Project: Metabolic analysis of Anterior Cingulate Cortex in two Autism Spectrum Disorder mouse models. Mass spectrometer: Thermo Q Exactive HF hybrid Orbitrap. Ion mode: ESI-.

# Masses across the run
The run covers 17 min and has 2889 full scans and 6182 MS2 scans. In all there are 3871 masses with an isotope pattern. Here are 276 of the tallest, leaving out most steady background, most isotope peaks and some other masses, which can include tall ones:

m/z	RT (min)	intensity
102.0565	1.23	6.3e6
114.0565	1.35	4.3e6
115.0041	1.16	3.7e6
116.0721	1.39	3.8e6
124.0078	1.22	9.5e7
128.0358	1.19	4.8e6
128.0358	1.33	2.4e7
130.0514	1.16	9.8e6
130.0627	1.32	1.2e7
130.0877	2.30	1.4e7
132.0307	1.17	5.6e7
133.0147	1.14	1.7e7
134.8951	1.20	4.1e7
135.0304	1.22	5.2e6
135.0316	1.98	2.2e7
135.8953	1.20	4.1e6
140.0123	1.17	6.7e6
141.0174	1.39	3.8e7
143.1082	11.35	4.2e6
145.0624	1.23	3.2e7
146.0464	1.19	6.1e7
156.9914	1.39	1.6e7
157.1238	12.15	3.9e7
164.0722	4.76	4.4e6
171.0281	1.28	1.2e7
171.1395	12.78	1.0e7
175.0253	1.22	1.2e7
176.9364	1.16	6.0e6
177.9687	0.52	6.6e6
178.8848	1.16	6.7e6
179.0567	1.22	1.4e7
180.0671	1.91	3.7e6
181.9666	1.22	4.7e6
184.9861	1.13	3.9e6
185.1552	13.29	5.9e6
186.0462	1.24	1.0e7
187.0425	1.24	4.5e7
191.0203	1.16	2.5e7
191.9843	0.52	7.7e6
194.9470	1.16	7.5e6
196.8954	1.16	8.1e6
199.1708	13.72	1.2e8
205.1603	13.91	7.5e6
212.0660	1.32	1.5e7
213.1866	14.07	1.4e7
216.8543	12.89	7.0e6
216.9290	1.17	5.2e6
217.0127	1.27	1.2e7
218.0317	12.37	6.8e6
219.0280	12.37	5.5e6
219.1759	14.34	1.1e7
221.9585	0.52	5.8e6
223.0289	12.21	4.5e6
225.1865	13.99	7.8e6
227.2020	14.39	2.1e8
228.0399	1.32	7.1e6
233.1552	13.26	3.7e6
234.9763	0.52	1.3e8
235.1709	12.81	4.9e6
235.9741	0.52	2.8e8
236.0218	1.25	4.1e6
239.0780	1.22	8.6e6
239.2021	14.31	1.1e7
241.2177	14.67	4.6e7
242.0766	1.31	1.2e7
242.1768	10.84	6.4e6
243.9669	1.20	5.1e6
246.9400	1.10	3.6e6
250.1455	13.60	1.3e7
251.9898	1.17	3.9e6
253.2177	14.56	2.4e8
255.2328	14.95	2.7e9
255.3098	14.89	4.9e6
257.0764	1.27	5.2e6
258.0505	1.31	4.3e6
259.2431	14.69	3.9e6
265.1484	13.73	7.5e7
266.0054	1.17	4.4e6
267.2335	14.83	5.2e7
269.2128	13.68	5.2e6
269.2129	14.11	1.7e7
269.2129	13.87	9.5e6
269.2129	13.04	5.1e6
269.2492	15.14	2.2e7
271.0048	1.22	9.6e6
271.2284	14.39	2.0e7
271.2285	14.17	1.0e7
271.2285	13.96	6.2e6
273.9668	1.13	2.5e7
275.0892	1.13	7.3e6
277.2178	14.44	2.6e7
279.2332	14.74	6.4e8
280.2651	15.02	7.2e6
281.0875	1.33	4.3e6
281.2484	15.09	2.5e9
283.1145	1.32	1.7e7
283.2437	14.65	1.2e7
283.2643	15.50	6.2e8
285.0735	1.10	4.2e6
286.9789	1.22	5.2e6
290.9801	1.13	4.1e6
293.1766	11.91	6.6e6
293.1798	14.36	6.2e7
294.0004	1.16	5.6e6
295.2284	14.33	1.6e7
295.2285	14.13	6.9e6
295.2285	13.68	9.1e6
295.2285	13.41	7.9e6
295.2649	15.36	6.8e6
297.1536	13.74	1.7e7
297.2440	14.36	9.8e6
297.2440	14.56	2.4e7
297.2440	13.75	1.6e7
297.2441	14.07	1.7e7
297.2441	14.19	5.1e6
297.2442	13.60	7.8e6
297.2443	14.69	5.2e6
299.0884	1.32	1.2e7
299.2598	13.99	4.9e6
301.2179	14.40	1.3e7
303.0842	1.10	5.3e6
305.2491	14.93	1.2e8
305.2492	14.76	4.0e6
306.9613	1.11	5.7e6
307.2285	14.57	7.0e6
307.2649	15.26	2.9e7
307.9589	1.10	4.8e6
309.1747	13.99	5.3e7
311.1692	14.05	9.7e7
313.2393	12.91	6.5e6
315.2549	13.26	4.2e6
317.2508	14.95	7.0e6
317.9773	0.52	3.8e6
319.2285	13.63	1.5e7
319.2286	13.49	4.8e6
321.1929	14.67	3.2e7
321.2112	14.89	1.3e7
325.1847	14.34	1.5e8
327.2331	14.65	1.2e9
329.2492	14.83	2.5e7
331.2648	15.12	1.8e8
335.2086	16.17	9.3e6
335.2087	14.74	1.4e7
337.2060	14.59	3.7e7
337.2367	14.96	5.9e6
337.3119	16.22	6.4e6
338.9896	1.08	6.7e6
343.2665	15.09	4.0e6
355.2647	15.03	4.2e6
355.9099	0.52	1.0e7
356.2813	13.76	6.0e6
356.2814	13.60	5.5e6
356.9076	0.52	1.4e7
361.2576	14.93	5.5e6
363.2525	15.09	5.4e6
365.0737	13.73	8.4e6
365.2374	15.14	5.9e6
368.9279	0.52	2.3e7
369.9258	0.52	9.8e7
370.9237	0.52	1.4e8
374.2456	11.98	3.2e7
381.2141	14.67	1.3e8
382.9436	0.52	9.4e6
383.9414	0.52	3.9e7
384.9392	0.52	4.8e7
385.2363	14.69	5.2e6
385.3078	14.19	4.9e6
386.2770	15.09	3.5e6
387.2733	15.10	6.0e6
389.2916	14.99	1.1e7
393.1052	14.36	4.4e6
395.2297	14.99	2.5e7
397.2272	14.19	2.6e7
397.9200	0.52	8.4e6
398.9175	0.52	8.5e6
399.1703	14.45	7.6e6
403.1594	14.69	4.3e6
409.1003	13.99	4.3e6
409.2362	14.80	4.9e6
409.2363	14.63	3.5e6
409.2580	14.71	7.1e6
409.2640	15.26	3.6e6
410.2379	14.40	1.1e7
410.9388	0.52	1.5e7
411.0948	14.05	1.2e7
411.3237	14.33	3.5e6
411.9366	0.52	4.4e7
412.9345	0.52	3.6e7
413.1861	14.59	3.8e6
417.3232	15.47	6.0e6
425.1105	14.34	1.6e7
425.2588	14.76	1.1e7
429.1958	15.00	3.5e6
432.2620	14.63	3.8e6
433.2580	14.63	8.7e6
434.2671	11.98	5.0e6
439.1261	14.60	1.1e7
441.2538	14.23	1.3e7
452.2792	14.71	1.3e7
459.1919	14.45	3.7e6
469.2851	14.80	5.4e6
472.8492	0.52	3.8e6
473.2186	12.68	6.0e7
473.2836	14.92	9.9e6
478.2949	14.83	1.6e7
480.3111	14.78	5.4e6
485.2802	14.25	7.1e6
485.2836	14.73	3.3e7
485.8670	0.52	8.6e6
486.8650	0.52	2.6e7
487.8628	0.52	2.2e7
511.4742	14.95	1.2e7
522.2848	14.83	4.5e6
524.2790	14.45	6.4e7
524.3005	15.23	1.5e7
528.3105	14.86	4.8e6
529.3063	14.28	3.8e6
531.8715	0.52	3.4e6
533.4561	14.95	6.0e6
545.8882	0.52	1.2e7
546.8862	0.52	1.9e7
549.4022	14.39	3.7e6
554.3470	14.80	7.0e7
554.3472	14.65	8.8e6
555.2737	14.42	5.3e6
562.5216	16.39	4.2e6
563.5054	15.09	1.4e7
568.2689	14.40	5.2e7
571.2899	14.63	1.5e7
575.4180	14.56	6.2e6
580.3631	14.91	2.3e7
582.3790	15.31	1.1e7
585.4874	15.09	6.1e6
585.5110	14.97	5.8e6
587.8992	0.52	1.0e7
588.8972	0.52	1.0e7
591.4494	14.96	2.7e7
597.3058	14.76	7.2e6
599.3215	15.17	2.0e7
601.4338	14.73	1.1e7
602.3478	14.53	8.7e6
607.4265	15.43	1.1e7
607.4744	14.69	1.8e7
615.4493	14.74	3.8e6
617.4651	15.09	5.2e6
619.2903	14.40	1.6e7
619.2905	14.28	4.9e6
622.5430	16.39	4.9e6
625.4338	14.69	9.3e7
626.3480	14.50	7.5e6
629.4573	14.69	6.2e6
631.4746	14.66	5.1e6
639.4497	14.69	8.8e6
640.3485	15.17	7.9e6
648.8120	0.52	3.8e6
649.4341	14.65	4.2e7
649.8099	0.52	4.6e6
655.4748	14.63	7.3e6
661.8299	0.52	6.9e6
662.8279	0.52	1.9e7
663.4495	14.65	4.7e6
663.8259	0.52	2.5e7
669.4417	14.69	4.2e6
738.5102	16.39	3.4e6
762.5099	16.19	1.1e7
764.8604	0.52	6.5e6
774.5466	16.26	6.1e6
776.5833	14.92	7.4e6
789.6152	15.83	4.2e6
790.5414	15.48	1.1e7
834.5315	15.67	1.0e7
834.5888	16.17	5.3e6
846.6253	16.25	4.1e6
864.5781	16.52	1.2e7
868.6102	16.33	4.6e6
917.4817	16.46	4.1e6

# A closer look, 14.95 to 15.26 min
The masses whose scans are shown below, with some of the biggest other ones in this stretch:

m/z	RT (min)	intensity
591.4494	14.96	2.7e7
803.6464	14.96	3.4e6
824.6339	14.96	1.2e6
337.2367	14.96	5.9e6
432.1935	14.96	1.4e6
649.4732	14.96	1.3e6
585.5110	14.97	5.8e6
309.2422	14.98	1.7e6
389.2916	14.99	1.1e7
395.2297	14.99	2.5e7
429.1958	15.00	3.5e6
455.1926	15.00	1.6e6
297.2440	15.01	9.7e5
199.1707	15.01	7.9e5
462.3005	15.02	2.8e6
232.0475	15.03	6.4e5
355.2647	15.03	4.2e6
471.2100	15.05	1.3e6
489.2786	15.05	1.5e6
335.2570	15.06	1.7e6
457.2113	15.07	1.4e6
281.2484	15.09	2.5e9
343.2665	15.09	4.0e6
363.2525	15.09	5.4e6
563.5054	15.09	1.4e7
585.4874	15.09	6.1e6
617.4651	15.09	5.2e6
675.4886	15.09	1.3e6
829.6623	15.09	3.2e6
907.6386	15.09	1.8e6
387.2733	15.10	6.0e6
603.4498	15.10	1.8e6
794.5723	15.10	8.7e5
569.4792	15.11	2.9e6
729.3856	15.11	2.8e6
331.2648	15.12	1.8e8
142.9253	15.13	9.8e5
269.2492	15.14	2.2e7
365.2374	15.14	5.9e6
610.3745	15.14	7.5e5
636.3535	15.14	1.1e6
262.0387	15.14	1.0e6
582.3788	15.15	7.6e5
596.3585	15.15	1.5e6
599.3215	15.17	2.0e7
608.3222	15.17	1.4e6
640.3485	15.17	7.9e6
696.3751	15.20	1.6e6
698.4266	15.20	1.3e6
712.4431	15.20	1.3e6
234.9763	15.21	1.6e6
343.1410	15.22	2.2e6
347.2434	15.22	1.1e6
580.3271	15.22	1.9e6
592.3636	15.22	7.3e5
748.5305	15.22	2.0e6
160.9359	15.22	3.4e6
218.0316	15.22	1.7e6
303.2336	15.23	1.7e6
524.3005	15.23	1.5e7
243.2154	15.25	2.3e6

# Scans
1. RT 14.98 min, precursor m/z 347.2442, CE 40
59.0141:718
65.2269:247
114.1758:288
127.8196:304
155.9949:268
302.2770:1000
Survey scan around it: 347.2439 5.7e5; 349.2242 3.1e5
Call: Best ion formula, uncertain: C18H35O6-. A better scan would help confirm this. Some main peaks are unassigned, so the spectrum may be mixed.

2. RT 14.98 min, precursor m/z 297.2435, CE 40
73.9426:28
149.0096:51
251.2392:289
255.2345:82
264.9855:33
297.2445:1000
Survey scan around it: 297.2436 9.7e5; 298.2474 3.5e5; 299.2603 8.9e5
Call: Best ion formula, uncertain: C18H33O3-. (p = 0.77)

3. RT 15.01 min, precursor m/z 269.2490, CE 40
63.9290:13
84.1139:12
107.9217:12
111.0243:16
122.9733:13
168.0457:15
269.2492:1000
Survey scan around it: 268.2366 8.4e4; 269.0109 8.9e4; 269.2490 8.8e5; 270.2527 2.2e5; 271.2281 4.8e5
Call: Best ion formula, uncertain: C17H33O2-. A better scan would help confirm this.

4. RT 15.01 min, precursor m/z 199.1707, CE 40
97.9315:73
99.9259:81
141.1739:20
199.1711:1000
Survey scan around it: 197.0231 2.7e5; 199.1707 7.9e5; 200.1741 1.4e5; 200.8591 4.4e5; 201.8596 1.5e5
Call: Best ion formula, uncertain: C12H23O2-.

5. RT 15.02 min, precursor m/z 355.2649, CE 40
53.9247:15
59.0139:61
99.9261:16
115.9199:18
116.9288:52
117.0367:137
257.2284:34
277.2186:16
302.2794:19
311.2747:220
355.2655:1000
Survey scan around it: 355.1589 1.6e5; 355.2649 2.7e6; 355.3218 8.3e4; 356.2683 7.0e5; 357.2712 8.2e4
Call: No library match. No formula scored well. Precursor loses CO2 to 311.2747.

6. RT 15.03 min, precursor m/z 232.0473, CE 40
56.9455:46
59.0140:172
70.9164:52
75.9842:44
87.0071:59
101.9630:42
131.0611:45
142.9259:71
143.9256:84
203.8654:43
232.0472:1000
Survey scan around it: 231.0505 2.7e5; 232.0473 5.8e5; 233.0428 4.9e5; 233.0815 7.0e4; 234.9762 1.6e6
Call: Likely inorganic or metal-containing ion. (p = 0.65)

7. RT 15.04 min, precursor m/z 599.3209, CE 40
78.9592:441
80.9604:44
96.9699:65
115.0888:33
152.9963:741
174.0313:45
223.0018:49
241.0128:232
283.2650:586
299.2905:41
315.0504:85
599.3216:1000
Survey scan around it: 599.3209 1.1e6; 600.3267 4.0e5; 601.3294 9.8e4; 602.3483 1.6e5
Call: LPI 18:0, C27H53O12P, [M-H]-; lysophosphatidylinositol by its class-specific fragments.

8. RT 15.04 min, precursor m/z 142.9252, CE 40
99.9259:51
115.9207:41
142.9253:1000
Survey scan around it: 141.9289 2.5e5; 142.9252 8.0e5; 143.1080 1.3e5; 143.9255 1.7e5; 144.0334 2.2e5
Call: Best ion formula, uncertain: C3BrN2-.

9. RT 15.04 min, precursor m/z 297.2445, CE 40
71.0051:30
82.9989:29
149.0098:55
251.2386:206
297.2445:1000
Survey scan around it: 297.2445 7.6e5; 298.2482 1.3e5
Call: Composition C18H33O3-; not identified further. (p = 1.00) Likely class: Fatty Acyls.

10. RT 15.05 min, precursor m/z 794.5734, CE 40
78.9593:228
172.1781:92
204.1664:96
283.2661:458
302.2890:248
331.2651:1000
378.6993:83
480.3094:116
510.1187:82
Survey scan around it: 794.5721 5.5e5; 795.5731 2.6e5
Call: A weak lead: PE 40:4, C45H82NO8P, [M-H]-. (p = 0.50)

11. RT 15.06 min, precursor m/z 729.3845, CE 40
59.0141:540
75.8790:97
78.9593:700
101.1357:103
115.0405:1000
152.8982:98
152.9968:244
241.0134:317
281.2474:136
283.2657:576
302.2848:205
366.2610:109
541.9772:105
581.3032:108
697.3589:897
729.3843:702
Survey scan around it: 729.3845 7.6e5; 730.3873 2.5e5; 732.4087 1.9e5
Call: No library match. No formula scored well. Precursor loses CH4O to 697.3589.

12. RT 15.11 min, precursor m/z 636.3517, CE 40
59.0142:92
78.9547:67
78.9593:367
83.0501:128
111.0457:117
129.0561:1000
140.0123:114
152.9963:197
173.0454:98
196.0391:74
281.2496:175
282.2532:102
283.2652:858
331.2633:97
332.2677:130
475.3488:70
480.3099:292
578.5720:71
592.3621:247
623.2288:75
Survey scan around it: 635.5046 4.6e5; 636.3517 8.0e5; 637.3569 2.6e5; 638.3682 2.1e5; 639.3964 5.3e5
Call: A weak lead: PS 24:1;O, C30H56NO11P, [M-H]-. A better scan would help confirm this. (p = 0.79)

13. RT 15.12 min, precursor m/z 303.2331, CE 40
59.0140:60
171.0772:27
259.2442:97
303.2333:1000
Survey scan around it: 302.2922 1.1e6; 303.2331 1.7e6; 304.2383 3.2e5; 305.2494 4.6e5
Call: Best ion formula, uncertain: C20H31O2-. (p = 0.55)

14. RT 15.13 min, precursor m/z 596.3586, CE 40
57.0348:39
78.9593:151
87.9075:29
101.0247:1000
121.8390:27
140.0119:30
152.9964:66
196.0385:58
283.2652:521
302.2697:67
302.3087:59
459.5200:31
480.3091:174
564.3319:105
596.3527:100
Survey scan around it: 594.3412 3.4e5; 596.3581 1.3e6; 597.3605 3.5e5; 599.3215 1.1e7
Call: Best ion formula, uncertain: C28H55NO10P-. (p = 0.85)

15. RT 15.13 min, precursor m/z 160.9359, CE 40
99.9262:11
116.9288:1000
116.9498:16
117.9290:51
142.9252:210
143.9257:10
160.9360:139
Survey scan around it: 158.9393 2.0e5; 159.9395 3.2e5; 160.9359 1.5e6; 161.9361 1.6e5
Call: Likely inorganic or metal-containing ion. (p = 0.80)

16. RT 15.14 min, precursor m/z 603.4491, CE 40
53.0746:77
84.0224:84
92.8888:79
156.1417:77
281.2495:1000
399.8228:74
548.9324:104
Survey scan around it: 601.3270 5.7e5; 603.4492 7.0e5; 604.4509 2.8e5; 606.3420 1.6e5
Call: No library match. Candidate ion formulas, none certain: C33H63O9-, score 0.70.

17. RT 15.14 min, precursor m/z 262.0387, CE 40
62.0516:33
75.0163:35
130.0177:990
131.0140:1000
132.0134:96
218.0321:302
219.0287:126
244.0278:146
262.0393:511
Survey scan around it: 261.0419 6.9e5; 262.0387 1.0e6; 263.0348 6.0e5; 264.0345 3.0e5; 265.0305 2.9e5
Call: Likely metal adduct ion. (p = 0.60)

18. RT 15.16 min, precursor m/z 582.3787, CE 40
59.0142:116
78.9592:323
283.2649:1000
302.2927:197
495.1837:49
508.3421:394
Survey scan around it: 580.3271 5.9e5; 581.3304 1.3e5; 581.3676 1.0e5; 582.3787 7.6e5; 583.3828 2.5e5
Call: A weak lead: LPC 18:0, C26H54NO7P, [M+CH3COO]-. (p = 0.65)

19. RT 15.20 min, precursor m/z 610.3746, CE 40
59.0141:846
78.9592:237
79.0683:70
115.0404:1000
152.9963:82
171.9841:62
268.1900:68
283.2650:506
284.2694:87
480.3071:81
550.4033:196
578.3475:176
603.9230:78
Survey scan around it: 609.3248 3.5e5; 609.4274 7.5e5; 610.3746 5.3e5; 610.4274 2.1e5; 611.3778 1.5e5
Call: Best ion formula, uncertain: C29H57NO10P-. This ion alone may not settle the call. (p = 0.69)

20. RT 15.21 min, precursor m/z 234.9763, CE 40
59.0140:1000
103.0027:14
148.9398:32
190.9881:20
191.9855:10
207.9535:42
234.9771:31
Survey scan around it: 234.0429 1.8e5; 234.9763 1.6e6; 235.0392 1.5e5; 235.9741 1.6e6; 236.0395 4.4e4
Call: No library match. Candidate ion formulas, none certain: C6H4ClN2O6-, score 0.09.

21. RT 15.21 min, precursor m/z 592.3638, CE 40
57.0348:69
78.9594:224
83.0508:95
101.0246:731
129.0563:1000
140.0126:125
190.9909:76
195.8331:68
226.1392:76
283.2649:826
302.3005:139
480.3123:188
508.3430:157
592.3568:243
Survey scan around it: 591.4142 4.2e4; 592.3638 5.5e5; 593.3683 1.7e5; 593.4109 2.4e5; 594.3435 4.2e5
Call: Composition C29H55NO9P-; not identified further. (p = 1.00) Likely class: Glycerophospholipids.

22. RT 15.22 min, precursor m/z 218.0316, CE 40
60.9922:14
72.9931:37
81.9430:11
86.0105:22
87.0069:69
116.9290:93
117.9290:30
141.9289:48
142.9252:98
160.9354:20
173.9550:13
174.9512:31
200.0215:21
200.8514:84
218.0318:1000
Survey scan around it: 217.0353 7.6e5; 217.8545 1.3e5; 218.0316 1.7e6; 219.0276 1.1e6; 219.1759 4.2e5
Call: Likely inorganic or metal-containing ion. (p = 0.80)

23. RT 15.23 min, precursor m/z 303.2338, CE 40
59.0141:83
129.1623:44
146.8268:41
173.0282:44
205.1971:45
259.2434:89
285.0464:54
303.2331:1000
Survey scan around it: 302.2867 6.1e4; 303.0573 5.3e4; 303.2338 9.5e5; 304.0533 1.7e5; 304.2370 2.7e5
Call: Ion C20H31O2-, likely [M-H]- of C20H32O2; structure open. (p = 0.89) Likely class: Fatty Acyls.

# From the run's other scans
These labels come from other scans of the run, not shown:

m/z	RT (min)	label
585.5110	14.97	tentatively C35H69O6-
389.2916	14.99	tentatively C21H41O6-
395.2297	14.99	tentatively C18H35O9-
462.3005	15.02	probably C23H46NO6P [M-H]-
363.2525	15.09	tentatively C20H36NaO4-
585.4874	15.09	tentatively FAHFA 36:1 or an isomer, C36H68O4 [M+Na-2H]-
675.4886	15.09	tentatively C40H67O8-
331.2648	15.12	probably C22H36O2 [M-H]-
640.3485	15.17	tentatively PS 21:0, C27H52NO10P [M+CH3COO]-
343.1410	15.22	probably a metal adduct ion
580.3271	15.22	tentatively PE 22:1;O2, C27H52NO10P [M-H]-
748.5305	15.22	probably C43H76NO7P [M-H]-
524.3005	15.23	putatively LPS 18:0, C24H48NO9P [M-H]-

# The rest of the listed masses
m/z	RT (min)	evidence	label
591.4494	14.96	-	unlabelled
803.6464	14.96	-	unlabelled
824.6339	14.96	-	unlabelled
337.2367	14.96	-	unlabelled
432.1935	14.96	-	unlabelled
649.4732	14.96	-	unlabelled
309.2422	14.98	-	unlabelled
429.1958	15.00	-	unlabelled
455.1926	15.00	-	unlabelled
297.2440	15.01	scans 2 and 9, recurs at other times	tentatively C18H33O3- (perhaps background, or a peak's tail)
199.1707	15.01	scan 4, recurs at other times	tentatively C12H23O2- (perhaps background, or a peak's tail)
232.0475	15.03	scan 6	probably an inorganic or metal-containing ion
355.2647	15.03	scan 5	unlabelled
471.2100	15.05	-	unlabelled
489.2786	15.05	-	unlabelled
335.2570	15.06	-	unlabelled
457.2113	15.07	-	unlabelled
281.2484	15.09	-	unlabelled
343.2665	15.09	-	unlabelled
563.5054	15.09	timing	probably [M-H]- of the molecule that gives 585.4874 (tentatively FAHFA 36:1 or an isomer)
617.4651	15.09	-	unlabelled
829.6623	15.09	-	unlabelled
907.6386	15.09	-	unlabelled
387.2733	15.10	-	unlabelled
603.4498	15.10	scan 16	unlabelled
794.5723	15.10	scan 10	tentatively PE 40:4, C45H82NO8P [M-H]-
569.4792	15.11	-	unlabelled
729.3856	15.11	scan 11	unlabelled
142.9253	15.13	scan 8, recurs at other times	tentatively C3BrN2- (perhaps background, or a peak's tail)
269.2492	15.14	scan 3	tentatively C17H33O2-
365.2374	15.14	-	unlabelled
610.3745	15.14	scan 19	tentatively C29H57NO10P-
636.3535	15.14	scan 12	tentatively PS 24:1;O, C30H56NO11P [M-H]-
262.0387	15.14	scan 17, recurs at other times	probably a metal adduct ion (perhaps background, or a peak's tail)
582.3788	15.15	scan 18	tentatively LPC 18:0, C26H54NO7P [M+CH3COO]-
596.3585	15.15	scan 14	tentatively C28H55NO10P-
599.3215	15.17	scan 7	LPI 18:0, C27H53O12P [M-H]-
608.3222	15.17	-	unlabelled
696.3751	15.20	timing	probably [M+CH3COO]- of the molecule that gives 636.3535 (tentatively PS 24:1;O)
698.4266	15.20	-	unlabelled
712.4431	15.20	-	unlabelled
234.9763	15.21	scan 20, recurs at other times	unlabelled (perhaps background, or a peak's tail)
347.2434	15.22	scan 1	tentatively C18H35O6- (the spectrum may be mixed)
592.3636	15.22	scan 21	C29H55NO9P-
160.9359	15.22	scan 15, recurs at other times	probably an inorganic or metal-containing ion (perhaps background, or a peak's tail)
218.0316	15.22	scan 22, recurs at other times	probably an inorganic or metal-containing ion (perhaps background, or a peak's tail)
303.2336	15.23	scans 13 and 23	probably C20H32O2 [M-H]-
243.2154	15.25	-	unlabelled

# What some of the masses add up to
- At 15.09 min, 2 masses probably come from one molecule, tentatively FAHFA 36:1 or an isomer (C36H68O4): 585.4874 [M+Na-2H]- and 563.5054 [M-H]-.
- At 15.14 min, 2 masses probably come from one molecule, tentatively PS 24:1;O (C30H56NO11P): 636.3535 [M-H]- and 696.3751 [M+CH3COO]-.